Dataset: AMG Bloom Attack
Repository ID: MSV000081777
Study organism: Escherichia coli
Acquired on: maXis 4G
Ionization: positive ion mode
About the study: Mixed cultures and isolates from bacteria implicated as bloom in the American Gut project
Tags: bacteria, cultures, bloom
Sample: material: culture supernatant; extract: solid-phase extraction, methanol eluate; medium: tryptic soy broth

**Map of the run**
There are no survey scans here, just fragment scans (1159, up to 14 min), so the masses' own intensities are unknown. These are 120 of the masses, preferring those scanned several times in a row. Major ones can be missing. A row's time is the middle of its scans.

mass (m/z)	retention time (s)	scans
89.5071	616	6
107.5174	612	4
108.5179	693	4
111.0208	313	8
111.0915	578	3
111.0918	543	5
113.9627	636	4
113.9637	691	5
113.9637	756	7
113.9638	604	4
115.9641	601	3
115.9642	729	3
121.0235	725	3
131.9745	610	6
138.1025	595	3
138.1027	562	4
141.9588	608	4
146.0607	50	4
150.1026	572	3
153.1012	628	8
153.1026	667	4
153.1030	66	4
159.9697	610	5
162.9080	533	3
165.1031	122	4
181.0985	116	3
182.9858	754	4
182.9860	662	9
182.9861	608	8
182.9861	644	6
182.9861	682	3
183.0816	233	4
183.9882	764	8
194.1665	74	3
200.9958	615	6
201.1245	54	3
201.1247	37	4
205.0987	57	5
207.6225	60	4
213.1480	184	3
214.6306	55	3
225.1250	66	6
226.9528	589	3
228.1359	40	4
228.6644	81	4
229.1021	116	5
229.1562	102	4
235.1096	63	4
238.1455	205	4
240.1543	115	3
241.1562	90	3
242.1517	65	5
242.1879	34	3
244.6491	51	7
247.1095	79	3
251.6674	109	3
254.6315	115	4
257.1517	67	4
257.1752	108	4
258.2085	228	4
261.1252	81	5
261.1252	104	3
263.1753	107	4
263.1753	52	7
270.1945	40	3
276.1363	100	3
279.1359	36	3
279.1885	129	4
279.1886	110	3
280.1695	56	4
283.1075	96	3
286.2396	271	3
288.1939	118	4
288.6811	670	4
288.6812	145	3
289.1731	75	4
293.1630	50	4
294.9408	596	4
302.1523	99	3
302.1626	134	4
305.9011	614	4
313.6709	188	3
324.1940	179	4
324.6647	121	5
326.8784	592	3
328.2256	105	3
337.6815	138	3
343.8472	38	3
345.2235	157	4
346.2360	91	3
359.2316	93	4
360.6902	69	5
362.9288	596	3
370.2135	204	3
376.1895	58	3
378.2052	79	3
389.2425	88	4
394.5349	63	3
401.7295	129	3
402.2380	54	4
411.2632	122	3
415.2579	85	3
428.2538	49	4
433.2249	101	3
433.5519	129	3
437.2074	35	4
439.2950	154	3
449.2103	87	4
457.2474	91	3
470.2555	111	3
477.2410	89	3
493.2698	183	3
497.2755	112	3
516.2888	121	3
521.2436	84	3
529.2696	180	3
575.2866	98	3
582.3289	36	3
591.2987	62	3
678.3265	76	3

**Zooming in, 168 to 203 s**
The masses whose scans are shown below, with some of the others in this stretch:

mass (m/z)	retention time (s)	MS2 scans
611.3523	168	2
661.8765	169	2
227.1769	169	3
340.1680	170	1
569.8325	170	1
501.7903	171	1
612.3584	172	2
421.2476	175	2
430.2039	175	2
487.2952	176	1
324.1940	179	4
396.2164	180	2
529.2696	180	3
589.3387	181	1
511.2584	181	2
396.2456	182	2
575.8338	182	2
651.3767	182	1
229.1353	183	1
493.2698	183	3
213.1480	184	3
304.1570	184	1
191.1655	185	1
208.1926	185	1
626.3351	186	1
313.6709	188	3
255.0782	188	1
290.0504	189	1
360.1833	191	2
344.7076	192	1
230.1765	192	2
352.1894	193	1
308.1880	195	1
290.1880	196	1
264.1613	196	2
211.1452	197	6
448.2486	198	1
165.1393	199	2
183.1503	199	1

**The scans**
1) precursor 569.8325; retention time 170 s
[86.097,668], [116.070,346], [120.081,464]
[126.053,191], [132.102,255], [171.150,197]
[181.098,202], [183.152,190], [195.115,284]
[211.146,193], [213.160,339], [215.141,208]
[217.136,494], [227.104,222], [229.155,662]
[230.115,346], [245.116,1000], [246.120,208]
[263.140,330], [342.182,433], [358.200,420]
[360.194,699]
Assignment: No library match. No formula scored well. By mass alone: 171.150 C9H19N2O+, 120.081 C8H10N+, 116.070 C5H10NO2+, 86.097 C5H12N+. Often a marker: 120.081 (phenylalanine immonium), 86.097 (leucine or isoleucine immonium); isomers are possible.

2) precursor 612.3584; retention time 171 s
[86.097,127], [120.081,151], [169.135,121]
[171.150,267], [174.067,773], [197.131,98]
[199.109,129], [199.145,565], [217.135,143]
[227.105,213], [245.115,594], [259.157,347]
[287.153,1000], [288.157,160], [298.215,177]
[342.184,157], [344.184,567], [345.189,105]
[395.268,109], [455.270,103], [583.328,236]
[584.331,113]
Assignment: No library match. No formula scored well. By mass alone: 171.150 C9H19N2O+, 120.081 C8H10N+, 86.097 C5H12N+. Often a marker: 120.081 (phenylalanine immonium); isomers are possible.

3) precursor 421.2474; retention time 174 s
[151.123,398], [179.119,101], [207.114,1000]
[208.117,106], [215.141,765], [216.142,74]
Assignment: C21H33N4O5+; most likely C21H32N4O5 as [M+H]+. No structure assigned. Class: Carboxylic acids and derivatives.
Peak formulas, by exact mass:
151.123: C9H15N2+
179.119: C10H15N2O+
207.114: C11H15N2O2+

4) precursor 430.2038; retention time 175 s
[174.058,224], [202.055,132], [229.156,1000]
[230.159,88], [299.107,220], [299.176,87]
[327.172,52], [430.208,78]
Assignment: C19H32N3O6S+; most likely C19H31N3O6S as [M+H]+. No structure assigned. Class: Carboxylic acids and derivatives.
Peak formulas, by exact mass:
174.058: C7H12NO2S+

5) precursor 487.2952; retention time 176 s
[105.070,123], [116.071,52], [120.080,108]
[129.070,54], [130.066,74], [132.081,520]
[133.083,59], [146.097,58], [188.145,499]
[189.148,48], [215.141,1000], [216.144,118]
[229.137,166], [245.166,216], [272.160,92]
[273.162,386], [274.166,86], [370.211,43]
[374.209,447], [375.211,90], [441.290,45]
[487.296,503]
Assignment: C26H39N4O5+; most likely C26H38N4O5 as [M+H]+. No structure assigned.
Peak formulas, by exact mass:
105.070: C8H9+
116.071: C5H10NO2+
120.080: C8H10N+
129.070: C10H9+
130.066: C9H8N+
132.081: C9H10N+
146.097: C10H12N+
245.166: C15H21N2O+
272.160: C12H22N3O4+
370.211: C21H28N3O3+
487.296: C26H39N4O5+ precursor

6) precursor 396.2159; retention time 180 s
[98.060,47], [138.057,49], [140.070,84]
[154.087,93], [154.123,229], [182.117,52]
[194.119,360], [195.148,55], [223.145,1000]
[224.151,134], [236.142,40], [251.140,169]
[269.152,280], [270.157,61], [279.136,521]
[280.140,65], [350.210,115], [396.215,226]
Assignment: C19H30N3O6+; most likely C19H29N3O6 as [M+H]+. No structure assigned. Class: Carboxylic acids and derivatives.
Peak formulas, by exact mass:
98.060: C5H8NO+
140.070: C7H10NO2+
154.087: C8H12NO2+
154.123: C9H16NO+
182.117: C10H16NO2+
194.119: C11H16NO2+
195.148: C11H19N2O+
223.145: C12H19N2O2+
236.142: C17H18N+
269.152: C18H21O2+
396.215: C19H30N3O6+ precursor

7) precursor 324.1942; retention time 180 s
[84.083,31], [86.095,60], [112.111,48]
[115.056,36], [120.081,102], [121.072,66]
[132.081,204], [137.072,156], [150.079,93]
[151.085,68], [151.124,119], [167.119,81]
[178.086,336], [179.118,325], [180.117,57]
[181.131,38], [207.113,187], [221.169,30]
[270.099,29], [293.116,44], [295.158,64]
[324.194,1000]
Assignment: C16H26N3O4+; most likely C16H25N3O4 as [M+H]+. No structure assigned. Class: Carboxylic acids and derivatives. A better scan would help confirm this.
Peak formulas, by exact mass:
86.095: C5H12N+
112.111: C7H14N+
120.081: C8H10N+
132.081: C9H10N+
137.072: C7H9N2O+
151.085: C8H11N2O+
151.124: C9H15N2+
167.119: C9H15N2O+
178.086: C10H12NO2+
179.118: C10H15N2O+
207.113: C11H15N2O2+
324.194: C16H26N3O4+ precursor

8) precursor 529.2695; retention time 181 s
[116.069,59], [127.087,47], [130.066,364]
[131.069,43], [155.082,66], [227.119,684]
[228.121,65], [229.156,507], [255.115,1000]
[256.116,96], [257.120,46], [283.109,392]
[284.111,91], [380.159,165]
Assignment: Tentative composition C27H37N4O7+. This ion alone may not settle the call.
Peak formulas, by exact mass:
127.087: C6H11N2O+
130.066: C9H8N+
155.082: C7H11N2O2+
227.119: C14H15N2O+
229.156: C11H21N2O3+
380.159: C21H22N3O4+

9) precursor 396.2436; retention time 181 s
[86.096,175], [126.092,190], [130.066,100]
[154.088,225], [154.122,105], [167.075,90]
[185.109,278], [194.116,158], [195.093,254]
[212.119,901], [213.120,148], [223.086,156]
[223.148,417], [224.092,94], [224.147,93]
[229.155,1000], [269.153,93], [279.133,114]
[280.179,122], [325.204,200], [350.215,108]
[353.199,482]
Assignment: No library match. No formula scored well. By mass alone: 130.066 C9H8N+, 126.092 C7H12NO+, 86.096 C5H12N+. Often a marker: 86.096 (leucine or isoleucine immonium); isomers are possible.

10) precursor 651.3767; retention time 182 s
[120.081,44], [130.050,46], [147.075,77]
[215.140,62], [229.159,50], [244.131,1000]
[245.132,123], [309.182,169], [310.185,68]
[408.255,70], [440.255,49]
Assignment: C31H51N6O9+; most likely C31H50N6O9 as [M+H]+. No structure assigned.
Peak formulas, by exact mass:
120.081: C8H10N+
130.050: C5H8NO3+
147.075: C5H11N2O3+
215.140: C10H19N2O3+
229.159: C16H21O+

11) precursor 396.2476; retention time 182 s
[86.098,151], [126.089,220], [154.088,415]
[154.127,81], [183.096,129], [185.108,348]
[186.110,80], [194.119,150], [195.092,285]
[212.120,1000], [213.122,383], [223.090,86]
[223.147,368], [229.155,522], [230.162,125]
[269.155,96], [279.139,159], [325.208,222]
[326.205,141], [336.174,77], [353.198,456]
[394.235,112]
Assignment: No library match. No formula scored well.

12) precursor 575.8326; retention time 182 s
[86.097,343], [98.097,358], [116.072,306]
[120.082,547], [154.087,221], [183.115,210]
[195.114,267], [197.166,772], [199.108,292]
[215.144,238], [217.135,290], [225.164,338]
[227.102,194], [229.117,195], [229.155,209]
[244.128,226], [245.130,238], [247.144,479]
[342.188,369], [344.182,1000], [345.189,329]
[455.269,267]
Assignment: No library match. No formula scored well. By mass alone: 116.072 C5H10NO2+, 98.097 C6H12N+, 86.097 C5H12N+. Often a marker: 86.097 (leucine or isoleucine immonium); isomers are possible.

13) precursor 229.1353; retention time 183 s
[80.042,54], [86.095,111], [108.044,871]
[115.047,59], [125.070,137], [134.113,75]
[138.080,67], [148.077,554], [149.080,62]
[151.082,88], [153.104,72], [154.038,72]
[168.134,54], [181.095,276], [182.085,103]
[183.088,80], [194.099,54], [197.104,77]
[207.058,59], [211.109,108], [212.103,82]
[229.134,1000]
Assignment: C14H17N2O+; most likely C14H16N2O as [M+H]+. No structure assigned. A better scan would help confirm this.
Peak formulas, by exact mass:
86.095: C5H12N+
108.044: C6H6NO+
125.070: C6H9N2O+
153.104: C8H13N2O+
229.134: C14H17N2O+ precursor

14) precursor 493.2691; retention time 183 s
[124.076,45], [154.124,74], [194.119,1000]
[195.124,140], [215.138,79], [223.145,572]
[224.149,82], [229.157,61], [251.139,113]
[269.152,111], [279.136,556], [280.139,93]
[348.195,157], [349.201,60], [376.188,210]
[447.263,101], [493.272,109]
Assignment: C24H37N4O7+; most likely C24H36N4O7 as [M+H]+. No structure assigned.
Peak formulas, by exact mass:
124.076: C7H10NO+
154.124: C9H16NO+
194.119: C11H16NO2+
215.138: C10H19N2O3+
229.157: C16H21O+
251.139: C13H19N2O3+
279.136: C14H19N2O4+
447.263: C23H35N4O5+

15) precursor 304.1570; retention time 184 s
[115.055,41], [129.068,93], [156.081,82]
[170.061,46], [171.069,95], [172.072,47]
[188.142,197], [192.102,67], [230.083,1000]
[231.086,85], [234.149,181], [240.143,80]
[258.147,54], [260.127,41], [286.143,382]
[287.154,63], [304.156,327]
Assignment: C17H22NO4+; most likely C17H21NO4 as [M+H]+. No structure assigned.
Peak formulas, by exact mass:
115.055: C9H7+
129.068: C10H9+
156.081: C11H10N+
170.061: C11H8NO+
188.142: C13H18N+
192.102: C11H14NO2+
230.083: C13H12NO3+
234.149: C14H20NO2+
258.147: C16H20NO2+
260.127: C15H18NO3+
286.143: C17H20NO3+
304.156: C17H22NO4+ precursor

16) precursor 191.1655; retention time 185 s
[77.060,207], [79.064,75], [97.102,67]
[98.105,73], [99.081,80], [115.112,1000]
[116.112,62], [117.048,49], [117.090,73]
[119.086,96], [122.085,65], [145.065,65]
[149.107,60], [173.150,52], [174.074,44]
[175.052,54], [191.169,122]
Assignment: C10H23O3+; most likely C10H22O3 as [M+H]+. No structure assigned. Class: Organooxygen compounds. A better scan would help confirm this.
Peak formulas, by exact mass:
77.060: C3H9O2+
97.102: C7H13+
99.081: C6H11O+
115.112: C7H15O+
117.090: C6H13O2+
Possible structures for C10H22O3 [M+H]+ (probability):
20% 1-(1-butoxypropan-2-yloxy)propan-2-ol, CCCCOCC(C)OCC(C)O
80% none of these

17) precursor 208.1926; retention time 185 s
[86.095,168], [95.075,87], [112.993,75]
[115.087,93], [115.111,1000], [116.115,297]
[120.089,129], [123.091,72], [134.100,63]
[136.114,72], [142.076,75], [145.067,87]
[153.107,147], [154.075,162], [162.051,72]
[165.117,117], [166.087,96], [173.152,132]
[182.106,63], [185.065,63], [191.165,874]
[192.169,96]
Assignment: Elutes with scan 16, and the two masses fit one molecule, C10H22O3, as [M+H]+ there and [M+NH4]+ here. So this ion is probably C10H26NO3+.
Peak formulas, by exact mass:
115.111: C7H15O+
173.152: C10H21O2+
191.165: C10H23O3+
Possible structures for C10H22O3 [M+NH4]+ (probability):
11% 1-(1-butoxypropan-2-yloxy)propan-2-ol, CCCCOCC(C)OCC(C)O
89% none of these

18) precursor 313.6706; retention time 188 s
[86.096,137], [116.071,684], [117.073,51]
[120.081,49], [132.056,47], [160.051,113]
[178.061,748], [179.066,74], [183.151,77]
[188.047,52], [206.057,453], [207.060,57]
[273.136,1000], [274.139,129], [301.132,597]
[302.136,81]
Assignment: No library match. No formula scored well. By mass alone: 86.096 C5H12N+.

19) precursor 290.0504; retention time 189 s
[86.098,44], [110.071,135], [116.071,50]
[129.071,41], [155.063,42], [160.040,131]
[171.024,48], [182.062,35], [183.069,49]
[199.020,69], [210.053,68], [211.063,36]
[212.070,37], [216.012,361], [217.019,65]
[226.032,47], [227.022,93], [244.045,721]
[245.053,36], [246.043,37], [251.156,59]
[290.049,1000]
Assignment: C14H12NO4S+; most likely C14H11NO4S as [M+H]+. No structure assigned.

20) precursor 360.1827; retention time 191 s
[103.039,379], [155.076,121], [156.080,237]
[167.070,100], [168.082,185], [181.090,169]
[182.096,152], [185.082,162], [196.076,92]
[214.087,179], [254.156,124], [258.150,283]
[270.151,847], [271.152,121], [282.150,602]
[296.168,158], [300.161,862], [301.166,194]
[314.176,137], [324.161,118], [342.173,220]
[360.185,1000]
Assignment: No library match. Tentative formulas, best first: C17H30NO5S+ 0.34. Precursor loses H2O to 342.173, CH2O2 to 314.176, C2H4O2 to 300.161, CH2O2 + H2O to 296.168.

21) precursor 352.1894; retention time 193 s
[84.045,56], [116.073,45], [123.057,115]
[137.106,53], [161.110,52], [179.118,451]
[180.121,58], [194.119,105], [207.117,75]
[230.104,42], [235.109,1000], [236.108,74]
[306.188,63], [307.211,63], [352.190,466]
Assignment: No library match. Tentative formulas, best first: C14H30N3O5S+ 0.11. By mass alone: 84.045 C4H6NO+.

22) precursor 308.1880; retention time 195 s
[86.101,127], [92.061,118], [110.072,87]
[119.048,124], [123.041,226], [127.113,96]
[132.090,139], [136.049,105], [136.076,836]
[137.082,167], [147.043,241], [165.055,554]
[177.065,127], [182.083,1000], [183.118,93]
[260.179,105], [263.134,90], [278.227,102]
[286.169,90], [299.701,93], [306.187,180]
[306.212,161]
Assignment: The ion is C17H26NO4+.

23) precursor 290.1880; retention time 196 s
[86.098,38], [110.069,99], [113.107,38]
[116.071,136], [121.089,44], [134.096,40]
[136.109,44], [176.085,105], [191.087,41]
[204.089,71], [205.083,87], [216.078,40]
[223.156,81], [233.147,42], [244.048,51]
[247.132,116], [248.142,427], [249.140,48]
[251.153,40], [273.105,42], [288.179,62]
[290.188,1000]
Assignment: Tentative composition C16H24N3O2+. A better scan would help confirm this.

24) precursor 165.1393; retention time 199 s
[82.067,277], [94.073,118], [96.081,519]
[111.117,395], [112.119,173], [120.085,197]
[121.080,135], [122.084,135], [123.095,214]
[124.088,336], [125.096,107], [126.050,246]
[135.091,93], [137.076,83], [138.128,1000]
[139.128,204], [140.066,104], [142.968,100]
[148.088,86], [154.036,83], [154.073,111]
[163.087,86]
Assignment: Tentative composition C10H17N2+.

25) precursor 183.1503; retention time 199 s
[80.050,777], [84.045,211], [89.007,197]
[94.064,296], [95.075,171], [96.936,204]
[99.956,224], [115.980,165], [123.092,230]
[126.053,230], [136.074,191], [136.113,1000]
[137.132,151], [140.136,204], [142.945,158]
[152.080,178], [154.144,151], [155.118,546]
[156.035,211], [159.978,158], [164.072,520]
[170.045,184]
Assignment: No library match. Tentative formulas, best first: C10H19N2O+ 0.21. Precursor loses C2H4 to 155.118. By mass alone: 137.132 C10H17+, 136.113 C9H14N+, 123.092 C7H11N2+, 84.045 C4H6NO+, 80.050 C5H6N+. Often a marker: 84.045 (glutamate or glutamine fragment); isomers are possible.

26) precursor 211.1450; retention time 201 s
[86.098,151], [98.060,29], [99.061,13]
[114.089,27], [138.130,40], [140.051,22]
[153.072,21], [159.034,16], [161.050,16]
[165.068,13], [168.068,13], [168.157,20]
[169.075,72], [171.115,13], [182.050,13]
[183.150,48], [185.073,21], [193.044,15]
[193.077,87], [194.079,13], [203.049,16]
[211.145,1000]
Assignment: The ion is C11H19N2O2+. A better scan would help confirm this.

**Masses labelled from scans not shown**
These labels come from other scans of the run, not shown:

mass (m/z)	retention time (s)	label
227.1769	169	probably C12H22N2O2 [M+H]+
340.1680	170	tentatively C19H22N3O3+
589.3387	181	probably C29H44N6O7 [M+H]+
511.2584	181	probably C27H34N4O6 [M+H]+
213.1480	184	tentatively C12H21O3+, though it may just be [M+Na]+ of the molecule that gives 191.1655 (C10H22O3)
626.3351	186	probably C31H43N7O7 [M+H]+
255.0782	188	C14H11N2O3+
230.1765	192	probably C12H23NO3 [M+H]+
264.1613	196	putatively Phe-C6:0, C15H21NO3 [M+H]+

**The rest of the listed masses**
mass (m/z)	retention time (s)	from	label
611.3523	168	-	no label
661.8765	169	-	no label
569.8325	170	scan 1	no label
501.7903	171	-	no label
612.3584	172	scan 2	no label
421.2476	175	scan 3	probably C21H32N4O5 [M+H]+
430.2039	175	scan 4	probably C19H31N3O6S [M+H]+
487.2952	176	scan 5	probably C26H38N4O5 [M+H]+
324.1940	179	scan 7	probably C16H25N3O4 [M+H]+
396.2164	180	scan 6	probably C19H29N3O6 [M+H]+
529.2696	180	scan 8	tentatively C27H37N4O7+
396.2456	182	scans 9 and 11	no label
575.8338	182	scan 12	no label
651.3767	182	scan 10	probably C31H50N6O9 [M+H]+
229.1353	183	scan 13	probably C14H16N2O [M+H]+
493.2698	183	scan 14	probably C24H36N4O7 [M+H]+
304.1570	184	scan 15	probably C17H21NO4 [M+H]+
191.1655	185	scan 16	probably C10H22O3 [M+H]+
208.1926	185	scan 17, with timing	probably [M+NH4]+ of the molecule that gives 191.1655 (C10H22O3)
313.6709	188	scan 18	no label
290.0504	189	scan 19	probably C14H11NO4S [M+H]+
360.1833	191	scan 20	no label
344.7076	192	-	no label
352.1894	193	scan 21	no label
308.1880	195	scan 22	probably C17H26NO4+
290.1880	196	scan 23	tentatively C16H24N3O2+
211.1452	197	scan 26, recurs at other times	probably C11H19N2O2+ (perhaps background, or a peak's tail)
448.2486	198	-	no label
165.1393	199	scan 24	tentatively C10H17N2+
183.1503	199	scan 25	no label

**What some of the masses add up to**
- At 185 s, 2 masses probably come from one molecule, C10H22O3: 191.1655 [M+H]+ and 208.1926 [M+NH4]+.